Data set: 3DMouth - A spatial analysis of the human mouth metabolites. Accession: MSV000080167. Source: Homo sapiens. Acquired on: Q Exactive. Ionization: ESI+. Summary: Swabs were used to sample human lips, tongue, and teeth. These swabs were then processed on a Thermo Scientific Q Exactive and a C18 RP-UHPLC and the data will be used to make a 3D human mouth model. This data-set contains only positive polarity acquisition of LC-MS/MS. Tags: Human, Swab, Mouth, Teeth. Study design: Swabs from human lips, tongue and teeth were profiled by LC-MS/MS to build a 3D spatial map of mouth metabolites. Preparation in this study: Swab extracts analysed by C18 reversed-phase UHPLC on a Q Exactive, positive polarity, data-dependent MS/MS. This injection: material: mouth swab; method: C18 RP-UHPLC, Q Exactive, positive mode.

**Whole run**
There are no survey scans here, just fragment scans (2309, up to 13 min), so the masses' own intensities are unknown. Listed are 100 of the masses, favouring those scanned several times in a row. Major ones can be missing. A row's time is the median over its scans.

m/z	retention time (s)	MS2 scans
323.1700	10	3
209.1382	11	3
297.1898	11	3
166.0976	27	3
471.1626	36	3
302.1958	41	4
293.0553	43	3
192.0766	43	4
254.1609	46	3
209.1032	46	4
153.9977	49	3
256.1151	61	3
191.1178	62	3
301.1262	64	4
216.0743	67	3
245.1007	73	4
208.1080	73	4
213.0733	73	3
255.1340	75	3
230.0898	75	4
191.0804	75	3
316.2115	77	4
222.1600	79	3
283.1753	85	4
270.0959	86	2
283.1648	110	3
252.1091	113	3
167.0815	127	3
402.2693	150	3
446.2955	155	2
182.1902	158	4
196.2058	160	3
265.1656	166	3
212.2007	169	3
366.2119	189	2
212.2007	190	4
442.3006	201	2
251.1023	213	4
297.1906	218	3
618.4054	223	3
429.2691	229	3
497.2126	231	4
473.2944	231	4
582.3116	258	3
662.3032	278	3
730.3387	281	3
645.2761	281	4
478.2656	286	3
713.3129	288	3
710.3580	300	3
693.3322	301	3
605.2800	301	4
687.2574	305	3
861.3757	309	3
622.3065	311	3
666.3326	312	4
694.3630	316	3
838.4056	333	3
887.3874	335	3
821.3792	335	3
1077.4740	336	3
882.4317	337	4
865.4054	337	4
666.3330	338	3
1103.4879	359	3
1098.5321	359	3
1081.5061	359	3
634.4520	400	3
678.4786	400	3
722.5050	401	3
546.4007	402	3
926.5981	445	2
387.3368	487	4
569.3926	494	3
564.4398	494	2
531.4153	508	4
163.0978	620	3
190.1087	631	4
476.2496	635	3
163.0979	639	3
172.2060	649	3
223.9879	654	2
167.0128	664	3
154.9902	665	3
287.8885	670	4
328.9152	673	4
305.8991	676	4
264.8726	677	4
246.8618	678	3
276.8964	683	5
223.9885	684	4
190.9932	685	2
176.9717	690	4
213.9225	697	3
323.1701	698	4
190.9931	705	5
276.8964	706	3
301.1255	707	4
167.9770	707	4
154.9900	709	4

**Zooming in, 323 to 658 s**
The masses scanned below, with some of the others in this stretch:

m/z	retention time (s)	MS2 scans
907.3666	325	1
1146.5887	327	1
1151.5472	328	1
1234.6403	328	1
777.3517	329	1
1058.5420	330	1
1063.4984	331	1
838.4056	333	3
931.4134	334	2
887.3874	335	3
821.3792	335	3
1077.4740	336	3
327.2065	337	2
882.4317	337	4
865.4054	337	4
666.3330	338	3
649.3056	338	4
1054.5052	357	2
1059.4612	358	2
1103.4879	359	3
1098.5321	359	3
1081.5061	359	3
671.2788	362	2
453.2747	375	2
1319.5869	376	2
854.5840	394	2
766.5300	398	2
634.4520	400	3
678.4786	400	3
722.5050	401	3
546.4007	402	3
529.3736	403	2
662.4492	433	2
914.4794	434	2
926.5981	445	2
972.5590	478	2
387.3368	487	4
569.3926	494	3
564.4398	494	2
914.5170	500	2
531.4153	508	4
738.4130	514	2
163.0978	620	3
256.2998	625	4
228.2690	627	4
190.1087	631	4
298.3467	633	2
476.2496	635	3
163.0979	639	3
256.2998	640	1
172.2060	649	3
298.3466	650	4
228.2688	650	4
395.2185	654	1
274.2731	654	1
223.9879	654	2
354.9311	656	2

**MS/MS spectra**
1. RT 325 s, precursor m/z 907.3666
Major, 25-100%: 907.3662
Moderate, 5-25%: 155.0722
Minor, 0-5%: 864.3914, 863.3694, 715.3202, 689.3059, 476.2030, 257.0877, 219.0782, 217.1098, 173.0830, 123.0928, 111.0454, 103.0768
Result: Low-mass fragments fit 123.0928 C7H11N2+, 111.0454 C6H7O2+, 103.0768 C5H11O2+.

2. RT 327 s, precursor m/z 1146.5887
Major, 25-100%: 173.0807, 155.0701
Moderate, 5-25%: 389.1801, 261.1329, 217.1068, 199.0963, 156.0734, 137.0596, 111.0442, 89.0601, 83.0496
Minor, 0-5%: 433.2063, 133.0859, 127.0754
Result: Ion C52H92NO26+, likely [2M+NH4]+ of C26H44O13; structure open. Another ion of the same compound would help confirm this.
Annotated peaks: 389.1801: C18H29O9+; 261.1329: C12H21O6+; 217.1068: C10H17O5+; 199.0963: C10H15O4+; 173.0807: C8H13O4+; 137.0596: C8H9O2+; 127.0754: C7H11O2+; 111.0442: C6H7O2+; 89.0601: C4H9O2+; 83.0496: C5H7O+

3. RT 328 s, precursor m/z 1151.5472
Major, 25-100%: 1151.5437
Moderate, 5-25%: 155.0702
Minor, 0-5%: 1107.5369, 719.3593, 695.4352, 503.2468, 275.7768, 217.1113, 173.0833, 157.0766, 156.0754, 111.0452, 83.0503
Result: Elutes with scan 2, and together they fit one molecule, C26H44O13, as [2M+NH4]+ there and [2M+Na]+ here. The ion is then C52H88NaO26+.
Annotated peaks: 1151.5437: precursor; 719.3593: C36H56NaO13+; 111.0452: C6H7O2+; 83.0503: C5H7O+

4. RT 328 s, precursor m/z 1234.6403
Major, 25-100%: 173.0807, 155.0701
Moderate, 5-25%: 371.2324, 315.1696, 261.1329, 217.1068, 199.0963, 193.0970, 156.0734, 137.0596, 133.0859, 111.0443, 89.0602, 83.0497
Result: Ion formula probably C56H100NO28+. Another ion of the same compound would help confirm this.
Annotated peaks: 261.1329: C12H21O6+; 217.1068: C10H17O5+; 199.0963: C10H15O4+; 173.0807: C8H13O4+; 137.0596: C8H9O2+; 111.0443: C6H7O2+; 89.0602: C4H9O2+; 83.0497: C5H7O+

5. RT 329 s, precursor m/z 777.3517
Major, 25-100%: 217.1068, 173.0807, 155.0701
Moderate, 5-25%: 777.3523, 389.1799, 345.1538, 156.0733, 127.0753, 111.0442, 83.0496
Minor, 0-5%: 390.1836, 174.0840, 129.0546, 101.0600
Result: Ion formula probably C36H57O18+. Another ion of the same compound would help confirm this.
Annotated peaks: 777.3523: precursor; 389.1799: C18H29O9+; 345.1538: C16H25O8+; 217.1068: C10H17O5+; 173.0807: C8H13O4+; 129.0546: C6H9O3+; 127.0753: C7H11O2+; 111.0442: C6H7O2+; 83.0496: C5H7O+

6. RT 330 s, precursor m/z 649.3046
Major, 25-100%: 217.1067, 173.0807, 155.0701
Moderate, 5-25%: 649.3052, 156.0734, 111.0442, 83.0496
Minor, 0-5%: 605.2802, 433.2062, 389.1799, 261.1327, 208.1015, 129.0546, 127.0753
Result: Ion formula probably C30H49O15+.
Possible structures for C30H48O15 [M+H]+ (probability): O=C1CCCCC(=O)OCCOCCOC(=O)CCCCC(=O)OCCOCCOC(=O)CCCCC(=O)OCCOCCO1 (in silico): 22%; not listed: 78%
Annotated peaks: 649.3052: precursor; 217.1067: C10H17O5+; 173.0807: C8H13O4+; 129.0546: C6H9O3+; 127.0753: C7H11O2+; 111.0442: C6H7O2+; 83.0496: C5H7O+

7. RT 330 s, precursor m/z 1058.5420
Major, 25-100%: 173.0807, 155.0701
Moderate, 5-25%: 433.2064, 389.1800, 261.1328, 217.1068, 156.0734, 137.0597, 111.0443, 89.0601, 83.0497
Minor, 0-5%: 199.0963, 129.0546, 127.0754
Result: Ion formula probably C48H84NO24+.
Annotated peaks: 389.1800: C18H29O9+; 261.1328: C12H21O6+; 217.1068: C10H17O5+; 199.0963: C10H15O4+; 173.0807: C8H13O4+; 137.0597: C8H9O2+; 129.0546: C6H9O3+; 127.0754: C7H11O2+; 111.0443: C6H7O2+; 89.0601: C4H9O2+; 83.0497: C5H7O+

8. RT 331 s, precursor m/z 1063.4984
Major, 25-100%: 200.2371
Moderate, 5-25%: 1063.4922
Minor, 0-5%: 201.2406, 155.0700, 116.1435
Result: Ion formula probably C48H80NaO24+. Another ion of the same compound would help confirm this. Much of the strong signal is not assigned to this ion.

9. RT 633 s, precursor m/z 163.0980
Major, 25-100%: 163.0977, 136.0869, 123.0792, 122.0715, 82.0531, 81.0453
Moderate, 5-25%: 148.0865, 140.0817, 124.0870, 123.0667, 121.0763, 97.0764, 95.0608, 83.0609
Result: Ion formula C8H11N4+; adduct and structure open.
Annotated peaks: 163.0977: precursor; 136.0869: C7H10N3+ loss of HCN; 124.0870: C6H10N3+ loss of C2HN; 123.0667: C5H7N4+ loss of C3H4; 122.0715: C6H8N3+ loss of C2H3N; 121.0763: C7H9N2+ loss of CH2N2; 97.0764: C5H9N2+ loss of C3H2N2; 95.0608: C5H7N2+ loss of C3H4N2; 83.0609: C4H7N2+ loss of C4H4N2; 81.0453: C4H5N2+ loss of C4H6N2

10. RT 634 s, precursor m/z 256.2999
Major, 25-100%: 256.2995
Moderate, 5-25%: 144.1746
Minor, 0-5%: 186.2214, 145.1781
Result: Ion formula C17H38N+; adduct and structure open. Class: Organonitrogen compounds.
Annotated peaks: 256.2995: precursor; 186.2214: C12H28N+ loss of C5H10; 144.1746: C9H22N+ loss of C8H16

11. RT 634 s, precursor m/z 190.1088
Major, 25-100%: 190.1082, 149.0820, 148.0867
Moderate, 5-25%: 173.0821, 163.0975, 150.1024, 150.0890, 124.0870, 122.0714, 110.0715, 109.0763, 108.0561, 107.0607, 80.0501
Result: Ion formula C9H12N5+; adduct and structure open.
Annotated peaks: 190.1082: precursor; 173.0821: C9H9N4+ loss of NH3; 163.0975: C8H11N4+ loss of HCN; 150.1024: C8H12N3+ loss of CN2; 149.0820: C7H9N4+ loss of C2H3N; 148.0867: C8H10N3+ loss of CH2N2; 124.0870: C6H10N3+ loss of C3H2N2; 122.0714: C6H8N3+ loss of C3H4N2; 110.0715: C5H8N3+ loss of C4H4N2; 109.0763: C6H9N2+ loss of C3H3N3; 108.0561: C5H6N3+ loss of C4H6N2; 107.0607: C6H7N2+ loss of C3H5N3; 80.0501: C5H6N+ loss of C4H6N4

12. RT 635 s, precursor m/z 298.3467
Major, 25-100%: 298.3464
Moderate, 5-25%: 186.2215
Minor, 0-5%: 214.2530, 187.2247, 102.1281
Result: Ion formula C20H44N+; adduct and structure open. Class: Organonitrogen compounds.
Annotated peaks: 298.3464: precursor; 186.2215: C12H28N+ loss of C8H16; 102.1281: C6H16N+ loss of C14H28

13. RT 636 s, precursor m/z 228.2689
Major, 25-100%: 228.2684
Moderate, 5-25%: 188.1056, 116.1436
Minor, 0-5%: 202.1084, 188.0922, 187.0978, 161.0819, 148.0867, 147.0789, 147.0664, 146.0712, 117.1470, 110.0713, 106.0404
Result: Ion formula C15H34N+; adduct and structure open. Class: Organonitrogen compounds.
Annotated peaks: 228.2684: precursor; 116.1436: C7H18N+ loss of C8H16

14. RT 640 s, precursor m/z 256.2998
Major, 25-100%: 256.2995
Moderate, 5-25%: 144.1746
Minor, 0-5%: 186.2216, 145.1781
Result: Ion formula C17H38N+; adduct and structure open. Class: Organonitrogen compounds.
Annotated peaks: 256.2995: precursor; 186.2216: C12H28N+ loss of C5H10; 144.1746: C9H22N+ loss of C8H16

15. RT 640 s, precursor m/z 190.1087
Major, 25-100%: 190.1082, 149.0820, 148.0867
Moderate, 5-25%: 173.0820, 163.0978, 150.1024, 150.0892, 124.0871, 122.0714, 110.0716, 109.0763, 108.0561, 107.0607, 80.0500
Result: Ion formula C9H12N5+; adduct and structure open.
Annotated peaks: 190.1082: precursor; 173.0820: C9H9N4+ loss of NH3; 163.0978: C8H11N4+ loss of HCN; 150.1024: C8H12N3+ loss of CN2; 149.0820: C7H9N4+ loss of C2H3N; 148.0867: C8H10N3+ loss of CH2N2; 124.0871: C6H10N3+ loss of C3H2N2; 122.0714: C6H8N3+ loss of C3H4N2; 110.0716: C5H8N3+ loss of C4H4N2; 109.0763: C6H9N2+ loss of C3H3N3; 108.0561: C5H6N3+ loss of C4H6N2; 107.0607: C6H7N2+ loss of C3H5N3; 80.0500: C5H6N+ loss of C4H6N4

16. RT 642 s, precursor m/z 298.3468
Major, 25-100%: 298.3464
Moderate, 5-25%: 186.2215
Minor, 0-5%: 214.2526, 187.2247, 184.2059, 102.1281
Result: Ion formula C20H44N+; adduct and structure open. Class: Organonitrogen compounds.
Annotated peaks: 298.3464: precursor; 186.2215: C12H28N+ loss of C8H16; 102.1281: C6H16N+ loss of C14H28

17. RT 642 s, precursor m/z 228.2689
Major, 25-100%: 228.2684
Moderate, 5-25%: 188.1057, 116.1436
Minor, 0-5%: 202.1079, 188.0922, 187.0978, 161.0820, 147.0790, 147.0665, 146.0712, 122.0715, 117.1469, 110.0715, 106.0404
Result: Ion formula C15H34N+; adduct and structure open. Class: Organonitrogen compounds.
Annotated peaks: 228.2684: precursor; 116.1436: C7H18N+ loss of C8H16

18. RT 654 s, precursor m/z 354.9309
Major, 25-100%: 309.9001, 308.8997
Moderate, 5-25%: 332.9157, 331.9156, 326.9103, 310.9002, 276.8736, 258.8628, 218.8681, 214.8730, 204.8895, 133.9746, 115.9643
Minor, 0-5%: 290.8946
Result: Reads as inorganic or metal-containing ion.

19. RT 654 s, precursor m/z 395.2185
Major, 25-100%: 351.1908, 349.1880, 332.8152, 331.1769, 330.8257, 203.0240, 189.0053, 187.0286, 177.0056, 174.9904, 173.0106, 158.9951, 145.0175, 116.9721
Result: Unassigned.

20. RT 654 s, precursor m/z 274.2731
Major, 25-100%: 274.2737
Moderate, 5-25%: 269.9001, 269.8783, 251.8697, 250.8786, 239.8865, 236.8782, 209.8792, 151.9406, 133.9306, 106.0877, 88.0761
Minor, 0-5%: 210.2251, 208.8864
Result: Ion formula probably C16H36NO2+.

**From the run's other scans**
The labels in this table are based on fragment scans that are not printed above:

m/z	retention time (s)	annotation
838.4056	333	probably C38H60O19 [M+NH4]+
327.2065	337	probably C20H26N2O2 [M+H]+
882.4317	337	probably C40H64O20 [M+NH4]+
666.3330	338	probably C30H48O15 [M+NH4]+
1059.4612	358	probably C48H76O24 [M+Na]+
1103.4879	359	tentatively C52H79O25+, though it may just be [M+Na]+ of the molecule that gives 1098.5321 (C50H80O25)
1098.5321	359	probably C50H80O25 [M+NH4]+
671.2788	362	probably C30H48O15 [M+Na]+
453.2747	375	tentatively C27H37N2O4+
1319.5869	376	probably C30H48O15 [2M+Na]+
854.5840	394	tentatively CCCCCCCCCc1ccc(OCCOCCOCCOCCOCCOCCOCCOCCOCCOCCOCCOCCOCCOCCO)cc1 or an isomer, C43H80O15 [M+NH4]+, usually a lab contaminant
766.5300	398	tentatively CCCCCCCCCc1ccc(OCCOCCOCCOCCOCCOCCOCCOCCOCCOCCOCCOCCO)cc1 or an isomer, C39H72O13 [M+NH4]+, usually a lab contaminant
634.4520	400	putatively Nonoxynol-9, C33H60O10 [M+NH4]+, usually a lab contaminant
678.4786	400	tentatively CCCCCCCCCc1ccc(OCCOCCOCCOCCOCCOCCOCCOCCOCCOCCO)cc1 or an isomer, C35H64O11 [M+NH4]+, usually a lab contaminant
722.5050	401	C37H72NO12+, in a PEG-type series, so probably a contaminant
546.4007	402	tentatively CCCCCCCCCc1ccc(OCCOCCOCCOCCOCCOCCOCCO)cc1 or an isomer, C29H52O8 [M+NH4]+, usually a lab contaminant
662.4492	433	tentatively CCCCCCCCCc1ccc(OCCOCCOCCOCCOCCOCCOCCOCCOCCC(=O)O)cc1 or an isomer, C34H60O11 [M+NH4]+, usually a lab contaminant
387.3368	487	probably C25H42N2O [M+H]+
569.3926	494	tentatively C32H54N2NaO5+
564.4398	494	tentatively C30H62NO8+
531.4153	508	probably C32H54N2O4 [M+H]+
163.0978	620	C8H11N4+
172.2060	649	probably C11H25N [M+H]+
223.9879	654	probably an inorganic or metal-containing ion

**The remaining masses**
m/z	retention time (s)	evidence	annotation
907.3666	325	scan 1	unassigned
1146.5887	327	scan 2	probably C26H44O13 [2M+NH4]+, in a PEG-type series, so probably a contaminant
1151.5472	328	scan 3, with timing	probably [2M+Na]+ of the molecule that gives 1146.5887 (C26H44O13), in a PEG-type series, so probably a contaminant
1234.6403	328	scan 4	tentatively C56H100NO28+, in a PEG-type series, so probably a contaminant
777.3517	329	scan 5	tentatively C36H57O18+
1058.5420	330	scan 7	tentatively C48H84NO24+, in a PEG-type series, so probably a contaminant
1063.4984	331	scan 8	tentatively C48H80NaO24+ (the spectrum may be mixed)
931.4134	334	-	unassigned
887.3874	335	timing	probably [M+Na]+ of the molecule that gives 882.4317 (C40H64O20)
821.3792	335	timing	probably [M+H]+ of the molecule that gives 838.4056 (C38H60O19)
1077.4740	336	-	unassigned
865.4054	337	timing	probably [M+H]+ of the molecule that gives 882.4317 (C40H64O20)
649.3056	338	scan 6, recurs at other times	tentatively C30H49O15+ (perhaps background, or a peak's tail)
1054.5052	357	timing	probably [M+NH4]+ of the molecule that gives 1059.4612 (C48H76O24)
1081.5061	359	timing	probably [M+H]+ of the molecule that gives 1098.5321 (C50H80O25)
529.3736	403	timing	probably [M+H]+ of the molecule that gives 546.4007 (tentatively CCCCCCCCCc1ccc(OCCOCCOCCOCCOCCOCCOCCO)cc1 or an isomer), usually a lab contaminant
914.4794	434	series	likely an ethoxylated polymer, one of a series 44.026 Da apart in neutral mass
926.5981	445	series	likely an ethoxylated polymer, one of a series 44.026 Da apart in neutral mass
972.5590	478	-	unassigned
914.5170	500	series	likely an ethoxylated polymer, one of a series 44.026 Da apart in neutral mass
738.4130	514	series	likely an ethoxylated polymer, one of a series 44.026 Da apart in neutral mass
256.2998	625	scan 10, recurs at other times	C17H38N+ (perhaps background, or a peak's tail)
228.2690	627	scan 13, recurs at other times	C15H34N+ (perhaps background, or a peak's tail)
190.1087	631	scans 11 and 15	C9H12N5+
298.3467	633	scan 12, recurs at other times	C20H44N+ (perhaps background, or a peak's tail)
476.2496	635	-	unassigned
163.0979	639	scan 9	C8H11N4+
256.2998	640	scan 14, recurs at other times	C17H38N+ (perhaps background, or a peak's tail)
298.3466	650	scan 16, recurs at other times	C20H44N+ (perhaps background, or a peak's tail)
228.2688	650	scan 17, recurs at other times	C15H34N+ (perhaps background, or a peak's tail)
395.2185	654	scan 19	unassigned
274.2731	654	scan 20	tentatively C16H36NO2+
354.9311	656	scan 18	probably an inorganic or metal-containing ion

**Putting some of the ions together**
- At 327 s, 2 masses probably come from one molecule, C26H44O13, in a PEG-type series, so probably a contaminant: 1146.5887 [2M+NH4]+ and 1151.5472 [2M+Na]+.
- At 333 s, 2 masses probably come from one molecule, C38H60O19: 838.4056 [M+NH4]+ and 821.3792 [M+H]+.
- At 337 s, 3 masses probably come from one molecule, C40H64O20: 882.4317 [M+NH4]+, 865.4054 [M+H]+ and 887.3874 [M+Na]+.
- At 358 s, 2 masses probably come from one molecule, C48H76O24: 1059.4612 [M+Na]+ and 1054.5052 [M+NH4]+.
- At 359 s, 2 masses probably come from one molecule, C50H80O25: 1098.5321 [M+NH4]+ and 1081.5061 [M+H]+.
- At 402 s, 2 masses probably come from one molecule, tentatively CCCCCCCCCc1ccc(OCCOCCOCCOCCOCCOCCOCCO)cc1 or an isomer (C29H52O8), usually a lab contaminant: 546.4007 [M+NH4]+ and 529.3736 [M+H]+.